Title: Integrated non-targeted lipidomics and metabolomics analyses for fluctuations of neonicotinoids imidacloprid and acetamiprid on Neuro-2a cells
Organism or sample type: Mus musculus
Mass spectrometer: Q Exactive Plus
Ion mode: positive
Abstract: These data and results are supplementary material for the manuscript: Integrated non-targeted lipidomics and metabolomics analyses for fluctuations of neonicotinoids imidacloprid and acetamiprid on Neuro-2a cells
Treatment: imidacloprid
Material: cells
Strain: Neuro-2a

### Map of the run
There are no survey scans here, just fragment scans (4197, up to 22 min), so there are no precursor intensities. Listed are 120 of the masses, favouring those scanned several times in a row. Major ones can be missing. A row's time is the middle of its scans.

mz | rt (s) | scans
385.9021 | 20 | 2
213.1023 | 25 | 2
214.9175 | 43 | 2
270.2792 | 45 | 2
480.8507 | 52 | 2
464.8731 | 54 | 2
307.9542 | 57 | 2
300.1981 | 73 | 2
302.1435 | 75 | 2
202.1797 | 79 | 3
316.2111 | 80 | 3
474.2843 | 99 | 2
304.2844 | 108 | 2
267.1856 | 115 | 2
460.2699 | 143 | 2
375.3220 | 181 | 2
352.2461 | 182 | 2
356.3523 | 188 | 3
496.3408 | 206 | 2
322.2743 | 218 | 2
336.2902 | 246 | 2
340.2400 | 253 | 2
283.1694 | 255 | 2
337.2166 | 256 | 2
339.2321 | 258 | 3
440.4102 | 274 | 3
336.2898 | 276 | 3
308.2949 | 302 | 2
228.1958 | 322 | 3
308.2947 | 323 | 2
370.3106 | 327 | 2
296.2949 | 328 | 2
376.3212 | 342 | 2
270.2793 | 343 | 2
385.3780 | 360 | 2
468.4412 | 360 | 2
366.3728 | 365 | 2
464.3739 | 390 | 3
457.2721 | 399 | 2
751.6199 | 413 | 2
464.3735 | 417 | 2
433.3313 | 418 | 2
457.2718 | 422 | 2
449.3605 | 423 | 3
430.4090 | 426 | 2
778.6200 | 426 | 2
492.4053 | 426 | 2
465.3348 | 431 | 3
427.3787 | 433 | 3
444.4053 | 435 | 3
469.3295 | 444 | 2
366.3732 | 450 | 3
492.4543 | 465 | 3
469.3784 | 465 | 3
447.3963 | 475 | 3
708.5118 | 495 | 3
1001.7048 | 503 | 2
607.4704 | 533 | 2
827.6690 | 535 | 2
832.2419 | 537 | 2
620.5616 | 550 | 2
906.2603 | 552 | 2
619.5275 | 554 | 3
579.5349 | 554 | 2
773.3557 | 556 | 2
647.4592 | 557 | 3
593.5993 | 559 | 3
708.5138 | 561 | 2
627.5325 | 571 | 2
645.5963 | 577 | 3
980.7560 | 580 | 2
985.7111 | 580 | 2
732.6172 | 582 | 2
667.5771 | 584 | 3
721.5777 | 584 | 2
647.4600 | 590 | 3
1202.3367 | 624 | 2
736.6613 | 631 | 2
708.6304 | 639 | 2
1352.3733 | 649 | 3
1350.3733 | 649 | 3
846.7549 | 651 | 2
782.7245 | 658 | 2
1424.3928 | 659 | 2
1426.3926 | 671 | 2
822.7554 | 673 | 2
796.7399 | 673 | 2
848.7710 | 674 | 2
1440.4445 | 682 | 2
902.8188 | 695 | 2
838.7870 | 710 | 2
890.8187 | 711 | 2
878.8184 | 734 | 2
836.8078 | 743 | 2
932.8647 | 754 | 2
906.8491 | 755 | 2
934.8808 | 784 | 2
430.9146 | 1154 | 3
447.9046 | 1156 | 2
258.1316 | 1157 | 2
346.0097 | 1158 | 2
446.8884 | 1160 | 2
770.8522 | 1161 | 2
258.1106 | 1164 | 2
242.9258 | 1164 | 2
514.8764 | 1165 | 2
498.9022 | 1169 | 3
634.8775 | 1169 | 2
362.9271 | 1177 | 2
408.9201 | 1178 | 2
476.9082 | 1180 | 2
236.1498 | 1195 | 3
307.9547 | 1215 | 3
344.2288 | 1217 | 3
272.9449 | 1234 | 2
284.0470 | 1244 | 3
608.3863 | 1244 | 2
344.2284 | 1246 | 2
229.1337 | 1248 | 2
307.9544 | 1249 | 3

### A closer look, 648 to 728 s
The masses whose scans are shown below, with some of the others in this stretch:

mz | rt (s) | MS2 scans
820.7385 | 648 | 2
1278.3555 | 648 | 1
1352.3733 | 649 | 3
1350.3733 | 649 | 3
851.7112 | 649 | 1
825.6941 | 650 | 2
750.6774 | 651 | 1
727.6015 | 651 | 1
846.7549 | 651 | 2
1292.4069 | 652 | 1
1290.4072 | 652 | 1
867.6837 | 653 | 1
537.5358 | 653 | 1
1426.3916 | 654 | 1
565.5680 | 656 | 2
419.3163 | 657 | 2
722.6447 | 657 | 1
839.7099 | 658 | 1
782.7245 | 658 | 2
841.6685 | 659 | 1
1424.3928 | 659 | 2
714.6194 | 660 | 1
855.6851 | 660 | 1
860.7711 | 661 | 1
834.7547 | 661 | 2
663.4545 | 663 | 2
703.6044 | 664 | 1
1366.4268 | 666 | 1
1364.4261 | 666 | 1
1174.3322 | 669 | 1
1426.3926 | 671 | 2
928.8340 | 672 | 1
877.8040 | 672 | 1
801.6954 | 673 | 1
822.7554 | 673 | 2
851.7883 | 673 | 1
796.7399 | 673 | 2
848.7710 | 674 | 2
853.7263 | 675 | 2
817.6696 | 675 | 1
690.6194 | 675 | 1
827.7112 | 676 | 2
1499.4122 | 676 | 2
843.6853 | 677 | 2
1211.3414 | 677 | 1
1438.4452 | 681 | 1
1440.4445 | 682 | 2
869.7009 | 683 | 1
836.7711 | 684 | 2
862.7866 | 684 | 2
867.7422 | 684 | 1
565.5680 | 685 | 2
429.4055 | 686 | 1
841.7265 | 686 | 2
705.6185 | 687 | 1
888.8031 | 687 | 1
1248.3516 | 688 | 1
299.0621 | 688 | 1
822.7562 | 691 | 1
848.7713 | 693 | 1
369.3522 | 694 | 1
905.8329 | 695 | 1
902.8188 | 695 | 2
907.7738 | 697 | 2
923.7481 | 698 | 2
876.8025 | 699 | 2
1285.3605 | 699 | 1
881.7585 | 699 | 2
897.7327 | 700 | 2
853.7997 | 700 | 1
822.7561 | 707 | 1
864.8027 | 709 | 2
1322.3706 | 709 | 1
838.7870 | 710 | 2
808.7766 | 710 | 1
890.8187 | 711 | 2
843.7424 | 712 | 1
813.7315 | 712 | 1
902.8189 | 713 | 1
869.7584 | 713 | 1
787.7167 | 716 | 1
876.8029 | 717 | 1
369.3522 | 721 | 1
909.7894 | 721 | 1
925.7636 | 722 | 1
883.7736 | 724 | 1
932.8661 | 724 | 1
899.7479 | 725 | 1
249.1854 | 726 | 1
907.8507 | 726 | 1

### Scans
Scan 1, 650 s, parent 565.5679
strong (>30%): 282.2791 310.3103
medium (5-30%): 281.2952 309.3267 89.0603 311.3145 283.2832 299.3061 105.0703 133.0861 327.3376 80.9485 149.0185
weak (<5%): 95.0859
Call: [M+H]+ of C36H72N2O2; probably N-[2-(hexadecanoylamino)ethyl]octadecanamide, CCCCCCCCCCCCCCCCCC(=O)NCCNC(=O)CCCCCCCCCCCCCCC or a near isomer. (p = 0.72).
Assigned peaks:
- m/z 327.3376 C20H43N2O+
- m/z 310.3103 C20H40NO+
- m/z 309.3267 C20H41N2+
- m/z 299.3061 C18H39N2O+
- m/z 282.2791 C18H36NO+
- m/z 281.2952 C18H37N2+
- m/z 105.0703 C8H9+

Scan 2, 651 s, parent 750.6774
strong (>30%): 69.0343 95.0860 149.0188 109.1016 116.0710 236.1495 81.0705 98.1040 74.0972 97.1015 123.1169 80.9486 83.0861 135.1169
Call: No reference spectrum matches. No formula scored well. Fragments with one fitting formula: 135.1169 C10H15+, 116.0710 C5H10NO2+, 109.1016 C8H13+, 97.1015 C7H13+, 95.0860 C7H11+, 83.0861 C6H11+, 81.0705 C6H9+, 74.0972 C4H12N+, 69.0343 C4H5O+.

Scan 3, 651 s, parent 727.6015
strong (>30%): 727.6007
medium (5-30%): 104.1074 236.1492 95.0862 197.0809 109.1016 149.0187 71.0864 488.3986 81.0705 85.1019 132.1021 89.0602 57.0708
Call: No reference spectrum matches. No formula scored well. Fragments with one fitting formula: 132.1021 C6H14NO2+, 109.1016 C8H13+, 104.1074 C5H14NO+, 95.0862 C7H11+, 89.0602 C4H9O2+, 85.1019 C6H13+, 81.0705 C6H9+, 71.0864 C5H11+. Often a marker: 104.1074 (choline), 89.0602 (polyethylene glycol unit); isomers are possible.

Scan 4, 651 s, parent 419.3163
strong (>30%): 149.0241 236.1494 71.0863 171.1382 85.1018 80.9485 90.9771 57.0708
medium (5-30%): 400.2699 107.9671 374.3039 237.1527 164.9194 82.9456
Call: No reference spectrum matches. No formula scored well. Fragments with one fitting formula: 85.1018 C6H13+, 71.0863 C5H11+, 57.0708 C4H9+.

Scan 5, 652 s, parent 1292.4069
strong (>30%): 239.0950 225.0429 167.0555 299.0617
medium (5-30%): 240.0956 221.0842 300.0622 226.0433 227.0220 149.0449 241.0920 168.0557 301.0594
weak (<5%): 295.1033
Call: Likely siloxane background ion. (p = 0.95)

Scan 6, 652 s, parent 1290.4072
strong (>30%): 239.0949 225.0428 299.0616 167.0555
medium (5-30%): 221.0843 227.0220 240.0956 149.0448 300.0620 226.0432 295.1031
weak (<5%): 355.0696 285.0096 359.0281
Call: Likely siloxane background ion. (p = 0.95)

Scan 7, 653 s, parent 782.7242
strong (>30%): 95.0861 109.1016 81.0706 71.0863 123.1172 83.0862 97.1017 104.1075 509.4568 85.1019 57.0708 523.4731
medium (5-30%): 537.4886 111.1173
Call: The ion is C48H96NO6+. (p = 0.99). Likely class: Glycerolipids.
Assigned peaks:
- m/z 537.4886 C34H65O4+
- m/z 523.4731 C33H63O4+
- m/z 509.4568 C32H61O4+
- m/z 111.1173 C8H15+
- m/z 109.1016 C8H13+
- m/z 97.1017 C7H13+
- m/z 95.0861 C7H11+
- m/z 85.1019 C6H13+
- m/z 83.0862 C6H11+
- m/z 81.0706 C6H9+
- m/z 71.0863 C5H11+
- m/z 57.0708 C4H9+

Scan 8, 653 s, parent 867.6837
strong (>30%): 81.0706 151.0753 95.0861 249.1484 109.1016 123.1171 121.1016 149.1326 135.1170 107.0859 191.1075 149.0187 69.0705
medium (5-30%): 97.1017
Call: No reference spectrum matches. No formula scored well. Fragments with one fitting formula: 149.1326 C11H17+, 135.1170 C10H15+, 121.1016 C9H13+, 109.1016 C8H13+, 107.0859 C8H11+, 97.1017 C7H13+, 95.0861 C7H11+, 81.0706 C6H9+, 69.0705 C5H9+.

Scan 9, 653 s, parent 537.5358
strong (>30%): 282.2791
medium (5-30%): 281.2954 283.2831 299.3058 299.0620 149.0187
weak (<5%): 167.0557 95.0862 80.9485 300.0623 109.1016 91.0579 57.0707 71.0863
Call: [M+H]+ of C34H68N2O2; probably N-[2-(hexadecanoylamino)ethyl]hexadecanamide, CCCCCCCCCCCCCCCC(=O)NCCNC(=O)CCCCCCCCCCCCCCC or a near isomer. (p = 0.70). Likely class: Fatty Acyls.
Assigned peaks:
- m/z 299.3058 C18H39N2O+
- m/z 282.2791 C18H36NO+
- m/z 281.2954 C18H37N2+

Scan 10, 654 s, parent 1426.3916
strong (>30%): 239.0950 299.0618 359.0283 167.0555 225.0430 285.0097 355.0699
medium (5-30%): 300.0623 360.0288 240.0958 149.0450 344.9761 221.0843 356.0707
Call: Likely siloxane background ion. (p = 0.95)

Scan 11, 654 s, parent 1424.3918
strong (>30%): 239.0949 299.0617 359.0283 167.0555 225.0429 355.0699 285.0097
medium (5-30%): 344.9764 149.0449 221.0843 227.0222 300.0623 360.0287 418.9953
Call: Likely siloxane background ion. (p = 0.95)

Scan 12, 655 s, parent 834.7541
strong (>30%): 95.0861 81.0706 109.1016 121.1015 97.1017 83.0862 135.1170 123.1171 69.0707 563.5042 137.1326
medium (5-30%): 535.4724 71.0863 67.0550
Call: Level 3: TG 49:2 | C52H96O6 | [M+NH4]+. Sum composition; the individual chains are not resolved.
Assigned peaks:
- m/z 563.5042 C36H67O4+
- m/z 535.4724 C34H63O4+
- m/z 137.1326 C10H17+
- m/z 135.1170 C10H15+
- m/z 121.1015 C9H13+
- m/z 109.1016 C8H13+
- m/z 97.1017 C7H13+
- m/z 95.0861 C7H11+
- m/z 83.0862 C6H11+
- m/z 81.0706 C6H9+
- m/z 71.0863 C5H11+
- m/z 69.0707 C5H9+
- m/z 67.0550 C5H7+

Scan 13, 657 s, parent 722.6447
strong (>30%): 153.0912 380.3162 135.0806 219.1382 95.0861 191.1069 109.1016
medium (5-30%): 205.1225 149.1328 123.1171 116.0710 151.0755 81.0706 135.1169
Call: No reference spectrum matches. Ranked ion formulas (unconfirmed): C48H84NO3+ 0.88. Assuming C48H84NO3+: assigned ions: 380.3162 C23H42NO3+, 219.1382 C14H19O2+, 205.1225 C13H17O2+, 191.1069 C12H15O2+, 153.0912 C9H13O2+, 151.0755 C9H11O2+, 149.1328 C11H17+, 135.1169 C10H15+, 135.0806 C9H11O+, 109.1016 C8H13+, 95.0861 C7H11+, 81.0706 C6H9+.

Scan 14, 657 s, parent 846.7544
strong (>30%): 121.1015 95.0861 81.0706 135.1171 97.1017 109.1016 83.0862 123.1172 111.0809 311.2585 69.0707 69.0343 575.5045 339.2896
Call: The ion is C53H100NO6+. (p = 0.99). Likely class: Glycerolipids.
Assigned peaks:
- m/z 575.5045 C37H67O4+
- m/z 339.2896 C21H39O3+
- m/z 311.2585 C19H35O3+
- m/z 135.1171 C10H15+
- m/z 121.1015 C9H13+
- m/z 111.0809 C7H11O+
- m/z 109.1016 C8H13+
- m/z 97.1017 C7H13+
- m/z 95.0861 C7H11+
- m/z 83.0862 C6H11+
- m/z 81.0706 C6H9+
- m/z 69.0707 C5H9+
- m/z 69.0343 C4H5O+

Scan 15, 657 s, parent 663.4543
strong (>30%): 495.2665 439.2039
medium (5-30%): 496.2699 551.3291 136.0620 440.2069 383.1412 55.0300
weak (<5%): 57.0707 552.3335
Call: Likely Tris(2,4-di-tert-butylphenyl)phosphate, CC(C)(C)c1ccc(OP(=O)(Oc2ccc(C(C)(C)C)cc2C(C)(C)C)Oc2ccc(C(C)(C)C)cc2C(C)(C)C)c(C(C)(C)C)c1 (C42H63O4P, [M+H]+). (p = 0.81). Likely class: Organic phosphoric acids and derivatives.
Structure candidates for C42H63O4P [M+H]+, most likely first:
- 0.81 Tris(2,4-di-tert-butylphenyl)phosphate, CC(C)(C)c1ccc(OP(=O)(Oc2ccc(C(C)(C)C)cc2C(C)(C)C)Oc2ccc(C(C)(C)C)cc2C(C)(C)C)c(C(C)(C)C)c1
- 0.19 not listed
Assigned peaks:
- m/z 551.3291 C34H48O4P+
- m/z 495.2665 C30H40O4P+
- m/z 439.2039 C26H32O4P+
- m/z 383.1412 C22H24O4P+

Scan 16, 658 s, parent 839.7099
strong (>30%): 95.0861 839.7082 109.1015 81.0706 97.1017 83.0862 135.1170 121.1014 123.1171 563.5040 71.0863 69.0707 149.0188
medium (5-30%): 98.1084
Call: Comes out with scan 12, and together they fit one molecule, C52H96O6, as [M+NH4]+ there and [M+Na]+ here. The ion is then C52H96NaO6+.
Assigned peaks:
- m/z 839.7082 C52H96NaO6+ precursor
- m/z 135.1170 C10H15+
- m/z 121.1014 C9H13+
- m/z 109.1015 C8H13+
- m/z 97.1017 C7H13+
- m/z 95.0861 C7H11+
- m/z 83.0862 C6H11+
- m/z 81.0706 C6H9+
- m/z 71.0863 C5H11+
- m/z 69.0707 C5H9+

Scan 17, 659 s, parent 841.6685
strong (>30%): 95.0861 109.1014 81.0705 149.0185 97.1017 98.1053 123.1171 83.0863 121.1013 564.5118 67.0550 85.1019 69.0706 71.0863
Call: Ion formula probably C51H94KO6+.
Assigned peaks:
- m/z 121.1013 C9H13+
- m/z 109.1014 C8H13+
- m/z 97.1017 C7H13+
- m/z 95.0861 C7H11+
- m/z 85.1019 C6H13+
- m/z 83.0863 C6H11+
- m/z 81.0705 C6H9+
- m/z 71.0863 C5H11+
- m/z 69.0706 C5H9+
- m/z 67.0550 C5H7+

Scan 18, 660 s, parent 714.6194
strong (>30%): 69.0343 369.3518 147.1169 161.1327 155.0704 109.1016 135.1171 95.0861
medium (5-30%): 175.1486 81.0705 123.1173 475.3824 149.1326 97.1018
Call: The ion is C49H80NO2+. (p = 0.97). Likely class: Steroids and steroid derivatives.
Assigned peaks:
- m/z 475.3824 C33H49NO+•
- m/z 369.3518 C27H45+
- m/z 175.1486 C13H19+
- m/z 161.1327 C12H17+
- m/z 149.1326 C11H17+
- m/z 147.1169 C11H15+
- m/z 135.1171 C10H15+
- m/z 109.1016 C8H13+
- m/z 97.1018 C7H13+
- m/z 95.0861 C7H11+
- m/z 81.0705 C6H9+
- m/z 69.0343 C4H5O+

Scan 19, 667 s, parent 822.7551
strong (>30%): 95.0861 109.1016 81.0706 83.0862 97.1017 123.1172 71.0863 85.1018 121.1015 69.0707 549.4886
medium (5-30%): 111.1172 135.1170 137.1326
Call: Level 3: TG 48:1 | C51H96O6 | [M+NH4]+.
Assigned peaks:
- m/z 549.4886 C35H65O4+
- m/z 137.1326 C10H17+
- m/z 135.1170 C10H15+
- m/z 121.1015 C9H13+
- m/z 111.1172 C8H15+
- m/z 109.1016 C8H13+
- m/z 97.1017 C7H13+
- m/z 95.0861 C7H11+
- m/z 85.1018 C6H13+
- m/z 83.0862 C6H11+
- m/z 81.0706 C6H9+
- m/z 71.0863 C5H11+
- m/z 69.0707 C5H9+

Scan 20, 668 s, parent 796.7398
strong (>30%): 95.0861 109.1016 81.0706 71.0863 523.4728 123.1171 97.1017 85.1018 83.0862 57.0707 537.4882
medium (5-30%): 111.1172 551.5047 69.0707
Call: [M+NH4]+ of TG 46:0, C49H94O6 (rule-based lipid annotation).
Assigned peaks:
- m/z 551.5047 C35H67O4+
- m/z 537.4882 C34H65O4+
- m/z 523.4728 C33H63O4+
- m/z 111.1172 C8H15+
- m/z 109.1016 C8H13+
- m/z 97.1017 C7H13+
- m/z 95.0861 C7H11+
- m/z 85.1018 C6H13+
- m/z 83.0862 C6H11+
- m/z 81.0706 C6H9+
- m/z 71.0863 C5H11+
- m/z 69.0707 C5H9+
- m/z 57.0707 C4H9+

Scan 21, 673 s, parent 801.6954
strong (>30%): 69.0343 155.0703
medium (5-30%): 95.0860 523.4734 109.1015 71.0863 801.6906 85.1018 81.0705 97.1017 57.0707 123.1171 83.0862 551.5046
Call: Elutes with scan 20, and the two masses fit one molecule, C49H94O6, as [M+NH4]+ there and [M+Na]+ here. That would make the ion C49H94NaO6+.
Assigned peaks:
- m/z 801.6906 C49H94NaO6+ precursor
- m/z 155.0703 C8H11O3+
- m/z 109.1015 C8H13+
- m/z 97.1017 C7H13+
- m/z 95.0860 C7H11+
- m/z 85.1018 C6H13+
- m/z 83.0862 C6H11+
- m/z 81.0705 C6H9+
- m/z 71.0863 C5H11+
- m/z 69.0343 C4H5O+
- m/z 57.0707 C4H9+

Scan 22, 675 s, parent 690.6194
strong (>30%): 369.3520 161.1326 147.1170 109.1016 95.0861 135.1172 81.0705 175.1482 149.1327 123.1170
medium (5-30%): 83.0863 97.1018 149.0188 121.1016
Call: The ion is C47H80NO2+. (p = 1.00). Likely class: Steroids and steroid derivatives.
Assigned peaks:
- m/z 369.3520 C27H45+
- m/z 175.1482 C13H19+
- m/z 161.1326 C12H17+
- m/z 149.1327 C11H17+
- m/z 147.1170 C11H15+
- m/z 135.1172 C10H15+
- m/z 121.1016 C9H13+
- m/z 109.1016 C8H13+
- m/z 97.1018 C7H13+
- m/z 95.0861 C7H11+
- m/z 83.0863 C6H11+
- m/z 81.0705 C6H9+

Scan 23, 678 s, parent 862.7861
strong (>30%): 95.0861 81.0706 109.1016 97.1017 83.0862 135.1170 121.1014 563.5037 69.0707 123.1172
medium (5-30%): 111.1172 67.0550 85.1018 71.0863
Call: [M+NH4]+ of TG 51:2, C54H100O6 (rule-based lipid annotation). Only the total of carbons and double bonds is known.
Assigned peaks:
- m/z 563.5037 C36H67O4+
- m/z 135.1170 C10H15+
- m/z 121.1014 C9H13+
- m/z 111.1172 C8H15+
- m/z 109.1016 C8H13+
- m/z 97.1017 C7H13+
- m/z 95.0861 C7H11+
- m/z 85.1018 C6H13+
- m/z 83.0862 C6H11+
- m/z 81.0706 C6H9+
- m/z 71.0863 C5H11+
- m/z 69.0707 C5H9+
- m/z 67.0550 C5H7+

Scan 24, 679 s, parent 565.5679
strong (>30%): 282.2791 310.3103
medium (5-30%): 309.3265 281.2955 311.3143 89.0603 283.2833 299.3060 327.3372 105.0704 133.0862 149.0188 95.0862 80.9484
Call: [M+H]+ of C36H72N2O2; probably N-[2-(hexadecanoylamino)ethyl]octadecanamide, CCCCCCCCCCCCCCCCCC(=O)NCCNC(=O)CCCCCCCCCCCCCCC or a near isomer. (p = 0.71).
Assigned peaks:
- m/z 327.3372 C20H43N2O+
- m/z 309.3265 C20H41N2+
- m/z 299.3060 C18H39N2O+
- m/z 282.2791 C18H36NO+
- m/z 281.2955 C18H37N2+
- m/z 105.0704 C8H9+
- m/z 95.0862 C7H11+

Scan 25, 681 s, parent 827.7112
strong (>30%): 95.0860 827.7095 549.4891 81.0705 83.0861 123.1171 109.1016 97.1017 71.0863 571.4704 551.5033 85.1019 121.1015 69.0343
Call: This mass peaks at the same time as that of scan 19, and together they fit one molecule, C51H96O6, as [M+NH4]+ there and [M+Na]+ here. So this ion is probably C51H96NaO6+.
Assigned peaks:
- m/z 827.7095 C51H96NaO6+ precursor
- m/z 571.4704 C35H64NaO4+
- m/z 121.1015 C9H13+
- m/z 109.1016 C8H13+
- m/z 97.1017 C7H13+
- m/z 95.0860 C7H11+
- m/z 85.1019 C6H13+
- m/z 83.0861 C6H11+
- m/z 81.0705 C6H9+
- m/z 71.0863 C5H11+
- m/z 69.0343 C4H5O+

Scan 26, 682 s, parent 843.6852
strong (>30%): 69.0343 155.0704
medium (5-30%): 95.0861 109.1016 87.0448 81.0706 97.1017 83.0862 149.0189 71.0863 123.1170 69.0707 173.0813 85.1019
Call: This mass peaks at the same time as that of scan 19, and together they fit one molecule, C51H96O6, as [M+NH4]+ there and [M+K]+ here. That would make the ion C51H96KO6+.
Assigned peaks:
- m/z 173.0813 C8H13O4+
- m/z 155.0704 C8H11O3+
- m/z 109.1016 C8H13+
- m/z 97.1017 C7H13+
- m/z 95.0861 C7H11+
- m/z 87.0448 C4H7O2+
- m/z 85.1019 C6H13+
- m/z 83.0862 C6H11+
- m/z 81.0706 C6H9+
- m/z 71.0863 C5H11+
- m/z 69.0707 C5H9+
- m/z 69.0343 C4H5O+

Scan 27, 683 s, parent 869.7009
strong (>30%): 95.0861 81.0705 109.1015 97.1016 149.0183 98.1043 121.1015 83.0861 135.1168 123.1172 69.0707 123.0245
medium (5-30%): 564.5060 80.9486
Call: Ion formula probably C53H98KO6+.
Assigned peaks:
- m/z 564.5060 C38H69K+•
- m/z 135.1168 C10H15+
- m/z 121.1015 C9H13+
- m/z 109.1015 C8H13+
- m/z 97.1016 C7H13+
- m/z 95.0861 C7H11+
- m/z 83.0861 C6H11+
- m/z 81.0705 C6H9+
- m/z 69.0707 C5H9+

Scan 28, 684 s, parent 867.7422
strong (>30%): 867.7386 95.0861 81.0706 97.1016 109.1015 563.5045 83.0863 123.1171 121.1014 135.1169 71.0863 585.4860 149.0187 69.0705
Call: Comes out with scan 23, and together they fit one molecule, C54H100O6, as [M+NH4]+ there and [M+Na]+ here. Without that clue: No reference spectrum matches. No formula scored well. Fragments with one fitting formula: 135.1169 C10H15+, 121.1014 C9H13+, 109.1015 C8H13+, 97.1016 C7H13+, 95.0861 C7H11+, 83.0863 C6H11+, 81.0706 C6H9+, 71.0863 C5H11+, 69.0705 C5H9+.

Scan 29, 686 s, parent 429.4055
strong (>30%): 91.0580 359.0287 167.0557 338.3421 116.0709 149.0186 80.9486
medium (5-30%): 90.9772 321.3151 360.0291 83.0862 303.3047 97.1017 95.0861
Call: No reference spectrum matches. No formula scored well. Fragments with one fitting formula: 116.0709 C5H10NO2+, 97.1017 C7H13+, 95.0861 C7H11+, 83.0862 C6H11+.

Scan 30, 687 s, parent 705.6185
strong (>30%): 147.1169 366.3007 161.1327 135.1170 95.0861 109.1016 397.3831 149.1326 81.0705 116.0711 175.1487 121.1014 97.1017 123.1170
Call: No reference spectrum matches. No formula scored well. Fragments with one fitting formula: 161.1327 C12H17+, 149.1326 C11H17+, 147.1169 C11H15+, 135.1170 C10H15+, 121.1014 C9H13+, 116.0711 C5H10NO2+, 109.1016 C8H13+, 97.1017 C7H13+, 95.0861 C7H11+, 81.0705 C6H9+.

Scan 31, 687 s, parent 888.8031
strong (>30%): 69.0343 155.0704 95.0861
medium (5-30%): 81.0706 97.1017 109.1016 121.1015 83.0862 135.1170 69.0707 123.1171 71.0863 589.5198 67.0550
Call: Ion formula probably C56H106NO6+. The call may need more than this one scan. (p = 0.75).
Assigned peaks:
- m/z 589.5198 C38H69O4+
- m/z 155.0704 C8H11O3+
- m/z 135.1170 C10H15+
- m/z 121.1015 C9H13+
- m/z 109.1016 C8H13+
- m/z 97.1017 C7H13+
- m/z 95.0861 C7H11+
- m/z 83.0862 C6H11+
- m/z 81.0706 C6H9+
- m/z 71.0863 C5H11+
- m/z 69.0707 C5H9+
- m/z 69.0343 C4H5O+
- m/z 67.0550 C5H7+

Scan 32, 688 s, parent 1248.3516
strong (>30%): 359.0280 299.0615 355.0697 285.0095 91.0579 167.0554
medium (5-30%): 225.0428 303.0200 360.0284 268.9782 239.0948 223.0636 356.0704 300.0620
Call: Likely siloxane background ion. (p = 0.95)

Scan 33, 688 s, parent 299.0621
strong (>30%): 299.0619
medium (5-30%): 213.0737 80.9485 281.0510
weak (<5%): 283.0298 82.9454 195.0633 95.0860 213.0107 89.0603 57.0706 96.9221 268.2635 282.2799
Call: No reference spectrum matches. No formula scored well. Fragments with one fitting formula: 95.0860 C7H11+, 89.0603 C4H9O2+, 57.0706 C4H9+. Often a marker: 89.0603 (polyethylene glycol unit); isomers are possible.

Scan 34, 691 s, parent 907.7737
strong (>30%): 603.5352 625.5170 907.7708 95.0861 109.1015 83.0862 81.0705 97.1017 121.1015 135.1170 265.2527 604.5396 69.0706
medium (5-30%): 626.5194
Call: [M+Na]+ of C57H104O6. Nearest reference: TG 54:3; the fit is partial. (triacylglycerol).
Assigned peaks:
- m/z 907.7708 C57H104NaO6+ precursor
- m/z 625.5170 C39H70NaO4+
- m/z 265.2527 C18H33O+
- m/z 135.1170 C10H15+
- m/z 121.1015 C9H13+
- m/z 109.1015 C8H13+
- m/z 97.1017 C7H13+
- m/z 95.0861 C7H11+
- m/z 83.0862 C6H11+
- m/z 81.0705 C6H9+
- m/z 69.0706 C5H9+

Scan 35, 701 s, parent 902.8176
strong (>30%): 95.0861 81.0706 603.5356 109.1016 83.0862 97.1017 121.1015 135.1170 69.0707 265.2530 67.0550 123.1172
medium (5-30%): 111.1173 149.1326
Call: Elutes with scan 34, and together they fit one molecule, C57H104O6, as [M+Na]+ there and [M+NH4]+ here. [M+NH4]+ of TG 54:3, C57H104O6 (rule-based lipid annotation).
Assigned peaks:
- m/z 603.5356 C39H71O4+
- m/z 265.2530 C18H33O+
- m/z 149.1326 C11H17+
- m/z 135.1170 C10H15+
- m/z 121.1015 C9H13+
- m/z 111.1173 C8H15+
- m/z 109.1016 C8H13+
- m/z 97.1017 C7H13+
- m/z 95.0861 C7H11+
- m/z 83.0862 C6H11+
- m/z 81.0706 C6H9+
- m/z 69.0707 C5H9+
- m/z 67.0550 C5H7+

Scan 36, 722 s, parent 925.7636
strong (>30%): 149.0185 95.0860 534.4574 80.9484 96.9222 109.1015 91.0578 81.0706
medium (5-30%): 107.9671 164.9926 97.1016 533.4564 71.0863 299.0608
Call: The ion is C57H106KO6+. Another ion of the same compound would help confirm this.

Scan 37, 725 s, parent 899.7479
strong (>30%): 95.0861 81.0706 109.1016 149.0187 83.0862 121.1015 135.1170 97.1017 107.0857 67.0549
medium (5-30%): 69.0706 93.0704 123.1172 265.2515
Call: Ion formula probably C55H104KO6+.
Assigned peaks:
- m/z 135.1170 C10H15+
- m/z 121.1015 C9H13+
- m/z 109.1016 C8H13+
- m/z 107.0857 C8H11+
- m/z 97.1017 C7H13+
- m/z 95.0861 C7H11+
- m/z 93.0704 C7H9+
- m/z 83.0862 C6H11+
- m/z 81.0706 C6H9+
- m/z 69.0706 C5H9+
- m/z 67.0549 C5H7+

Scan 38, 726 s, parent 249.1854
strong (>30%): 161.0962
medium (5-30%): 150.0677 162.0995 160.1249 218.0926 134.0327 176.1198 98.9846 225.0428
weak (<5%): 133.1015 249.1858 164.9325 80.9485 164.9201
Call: C16H25O2+; most likely C16H24O2 as [M+H]+. No structure assigned. (p = 0.84).
Assigned peaks:
- m/z 249.1858 C16H25O2+ precursor
- m/z 161.0962 C11H13O+ loss of C5H12O
- m/z 160.1249 C12H16+•
- m/z 150.0677 C9H10O2+•
- m/z 133.1015 C10H13+

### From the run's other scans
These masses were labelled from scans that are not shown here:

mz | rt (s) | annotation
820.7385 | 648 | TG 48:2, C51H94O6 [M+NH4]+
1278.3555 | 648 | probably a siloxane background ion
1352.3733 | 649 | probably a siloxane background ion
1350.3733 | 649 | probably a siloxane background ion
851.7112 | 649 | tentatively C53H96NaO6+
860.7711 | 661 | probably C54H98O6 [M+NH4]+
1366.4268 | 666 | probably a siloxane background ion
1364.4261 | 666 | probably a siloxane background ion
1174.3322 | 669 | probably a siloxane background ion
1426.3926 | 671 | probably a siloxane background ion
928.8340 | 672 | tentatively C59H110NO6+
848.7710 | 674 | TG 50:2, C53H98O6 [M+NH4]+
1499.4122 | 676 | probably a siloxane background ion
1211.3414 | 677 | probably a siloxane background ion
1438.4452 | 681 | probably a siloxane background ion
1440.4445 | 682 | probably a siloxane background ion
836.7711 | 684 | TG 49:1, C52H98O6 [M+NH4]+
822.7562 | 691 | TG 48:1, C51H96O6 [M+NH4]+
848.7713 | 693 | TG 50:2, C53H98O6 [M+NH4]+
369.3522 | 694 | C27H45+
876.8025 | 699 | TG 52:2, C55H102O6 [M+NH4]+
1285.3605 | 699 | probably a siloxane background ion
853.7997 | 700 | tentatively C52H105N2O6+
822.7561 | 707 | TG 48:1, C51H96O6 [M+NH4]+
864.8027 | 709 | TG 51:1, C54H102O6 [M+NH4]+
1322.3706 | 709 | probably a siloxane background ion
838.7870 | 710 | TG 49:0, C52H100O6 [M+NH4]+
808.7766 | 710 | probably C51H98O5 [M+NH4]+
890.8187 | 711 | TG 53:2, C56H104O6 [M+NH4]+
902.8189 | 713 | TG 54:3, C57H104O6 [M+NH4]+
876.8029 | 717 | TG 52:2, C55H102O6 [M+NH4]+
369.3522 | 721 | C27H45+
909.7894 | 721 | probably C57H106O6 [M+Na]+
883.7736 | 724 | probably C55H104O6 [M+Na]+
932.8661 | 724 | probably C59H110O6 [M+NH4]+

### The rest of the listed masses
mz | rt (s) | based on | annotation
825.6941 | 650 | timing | probably [M+Na]+ of the molecule that gives 820.7385 (TG 48:2)
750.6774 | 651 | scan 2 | unlabelled
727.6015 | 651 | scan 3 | unlabelled
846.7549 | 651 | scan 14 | C53H100NO6+
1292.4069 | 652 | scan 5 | probably a siloxane background ion
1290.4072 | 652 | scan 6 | probably a siloxane background ion
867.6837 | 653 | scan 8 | unlabelled
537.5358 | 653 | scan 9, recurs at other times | likely N-[2-(hexadecanoylamino)ethyl]hexadecanamide or an isomer, C34H68N2O2 [M+H]+, usually a lab contaminant (perhaps background, or a peak's tail)
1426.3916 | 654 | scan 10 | probably a siloxane background ion
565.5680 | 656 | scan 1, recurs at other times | likely N-[2-(hexadecanoylamino)ethyl]octadecanamide or an isomer, C36H72N2O2 [M+H]+, usually a lab contaminant (perhaps background, or a peak's tail)
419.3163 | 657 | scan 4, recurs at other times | unlabelled (perhaps background, or a peak's tail)
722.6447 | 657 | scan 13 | unlabelled
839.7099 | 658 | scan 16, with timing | probably [M+Na]+ of the molecule that gives 834.7547 (TG 49:2)
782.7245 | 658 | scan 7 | C48H96NO6+
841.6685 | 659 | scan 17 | tentatively C51H94KO6+
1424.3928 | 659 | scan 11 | probably a siloxane background ion
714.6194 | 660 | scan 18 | C49H80NO2+
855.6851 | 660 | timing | probably [M+K]+ of the molecule that gives 834.7547 (TG 49:2)
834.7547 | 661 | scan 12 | TG 49:2, C52H96O6 [M+NH4]+
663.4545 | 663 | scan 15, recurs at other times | likely Tris(2,4-di-tert-butylphenyl)phosphate, C42H63O4P [M+H]+, usually a lab contaminant (perhaps background, or a peak's tail)
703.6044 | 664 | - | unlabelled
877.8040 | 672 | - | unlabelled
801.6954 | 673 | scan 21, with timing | probably [M+Na]+ of the molecule that gives 796.7399 (TG 46:0)
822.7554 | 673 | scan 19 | TG 48:1, C51H96O6 [M+NH4]+
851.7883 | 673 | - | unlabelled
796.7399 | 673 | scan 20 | TG 46:0, C49H94O6 [M+NH4]+
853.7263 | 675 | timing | probably [M+Na]+ of the molecule that gives 848.7710 (TG 50:2)
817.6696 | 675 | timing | probably [M+K]+ of the molecule that gives 796.7399 (TG 46:0)
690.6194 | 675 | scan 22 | C47H80NO2+
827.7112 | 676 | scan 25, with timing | probably [M+Na]+ of the molecule that gives 822.7554 (TG 48:1)
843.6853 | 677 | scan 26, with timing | probably [M+K]+ of the molecule that gives 822.7554 (TG 48:1)
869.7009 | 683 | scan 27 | tentatively C53H98KO6+
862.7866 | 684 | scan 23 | TG 51:2, C54H100O6 [M+NH4]+
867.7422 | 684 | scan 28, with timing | probably [M+Na]+ of the molecule that gives 862.7866 (TG 51:2)
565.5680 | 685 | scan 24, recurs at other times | likely N-[2-(hexadecanoylamino)ethyl]octadecanamide or an isomer, C36H72N2O2 [M+H]+, usually a lab contaminant (perhaps background, or a peak's tail)
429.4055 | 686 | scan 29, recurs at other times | unlabelled (perhaps background, or a peak's tail)
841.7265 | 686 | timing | probably [M+Na]+ of the molecule that gives 836.7711 (TG 49:1)
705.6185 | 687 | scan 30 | unlabelled
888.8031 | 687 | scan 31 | tentatively C56H106NO6+
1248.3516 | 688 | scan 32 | probably a siloxane background ion
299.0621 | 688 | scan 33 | unlabelled
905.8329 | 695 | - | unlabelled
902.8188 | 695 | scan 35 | TG 54:3, C57H104O6 [M+NH4]+
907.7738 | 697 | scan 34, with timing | probably [M+Na]+ of the molecule that gives 902.8188 (TG 54:3)
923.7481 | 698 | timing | probably [M+K]+ of the molecule that gives 902.8188 (TG 54:3)
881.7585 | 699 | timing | probably [M+Na]+ of the molecule that gives 876.8025 (TG 52:2)
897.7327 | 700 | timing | probably [M+K]+ of the molecule that gives 876.8025 (TG 52:2)
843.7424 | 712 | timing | probably [M+Na]+ of the molecule that gives 838.7870 (TG 49:0)
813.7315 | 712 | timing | probably [M+Na]+ of the molecule that gives 808.7766 (C51H98O5)
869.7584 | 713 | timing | probably [M+Na]+ of the molecule that gives 864.8027 (TG 51:1)
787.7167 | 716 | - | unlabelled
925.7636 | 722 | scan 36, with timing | probably [M+K]+ of the molecule that gives 909.7894 (C57H106O6)
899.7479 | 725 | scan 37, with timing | probably [M+K]+ of the molecule that gives 883.7736 (C55H104O6)
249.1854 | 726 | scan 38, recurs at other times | probably C16H24O2 [M+H]+ (perhaps background, or a peak's tail)
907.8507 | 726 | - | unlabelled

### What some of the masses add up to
- At 648 s, 2 masses probably come from one molecule, TG 48:2 (C51H94O6): 820.7385 [M+NH4]+ and 825.6941 [M+Na]+.
- At 661 s, 3 masses probably come from one molecule, TG 49:2 (C52H96O6): 834.7547 [M+NH4]+, 839.7099 [M+Na]+ and 855.6851 [M+K]+.
- At 673 s, 3 masses probably come from one molecule, TG 48:1 (C51H96O6): 822.7554 [M+NH4]+, 827.7112 [M+Na]+ and 843.6853 [M+K]+.
- At 673 s, 3 masses probably come from one molecule, TG 46:0 (C49H94O6): 796.7399 [M+NH4]+, 801.6954 [M+Na]+ and 817.6696 [M+K]+.
- At 674 s, 2 masses probably come from one molecule, TG 50:2 (C53H98O6): 848.7710 [M+NH4]+ and 853.7263 [M+Na]+.
- At 684 s, 2 masses probably come from one molecule, TG 49:1 (C52H98O6): 836.7711 [M+NH4]+ and 841.7265 [M+Na]+.
- At 684 s, 2 masses probably come from one molecule, TG 51:2 (C54H100O6): 862.7866 [M+NH4]+ and 867.7422 [M+Na]+.
- At 695 s, 3 masses probably come from one molecule, TG 54:3 (C57H104O6): 902.8188 [M+NH4]+, 907.7738 [M+Na]+ and 923.7481 [M+K]+.
- At 699 s, 3 masses probably come from one molecule, TG 52:2 (C55H102O6): 876.8025 [M+NH4]+, 881.7585 [M+Na]+ and 897.7327 [M+K]+.
- At 709 s, 2 masses probably come from one molecule, TG 51:1 (C54H102O6): 864.8027 [M+NH4]+ and 869.7584 [M+Na]+.
- At 710 s, 2 masses probably come from one molecule, TG 49:0 (C52H100O6): 838.7870 [M+NH4]+ and 843.7424 [M+Na]+.
- At 710 s, 2 masses probably come from one molecule, C51H98O5: 808.7766 [M+NH4]+ and 813.7315 [M+Na]+.
- At 721 s, 2 masses probably come from one molecule, C57H106O6: 909.7894 [M+Na]+ and 925.7636 [M+K]+.
- At 724 s, 2 masses probably come from one molecule, C55H104O6: 883.7736 [M+Na]+ and 899.7479 [M+K]+.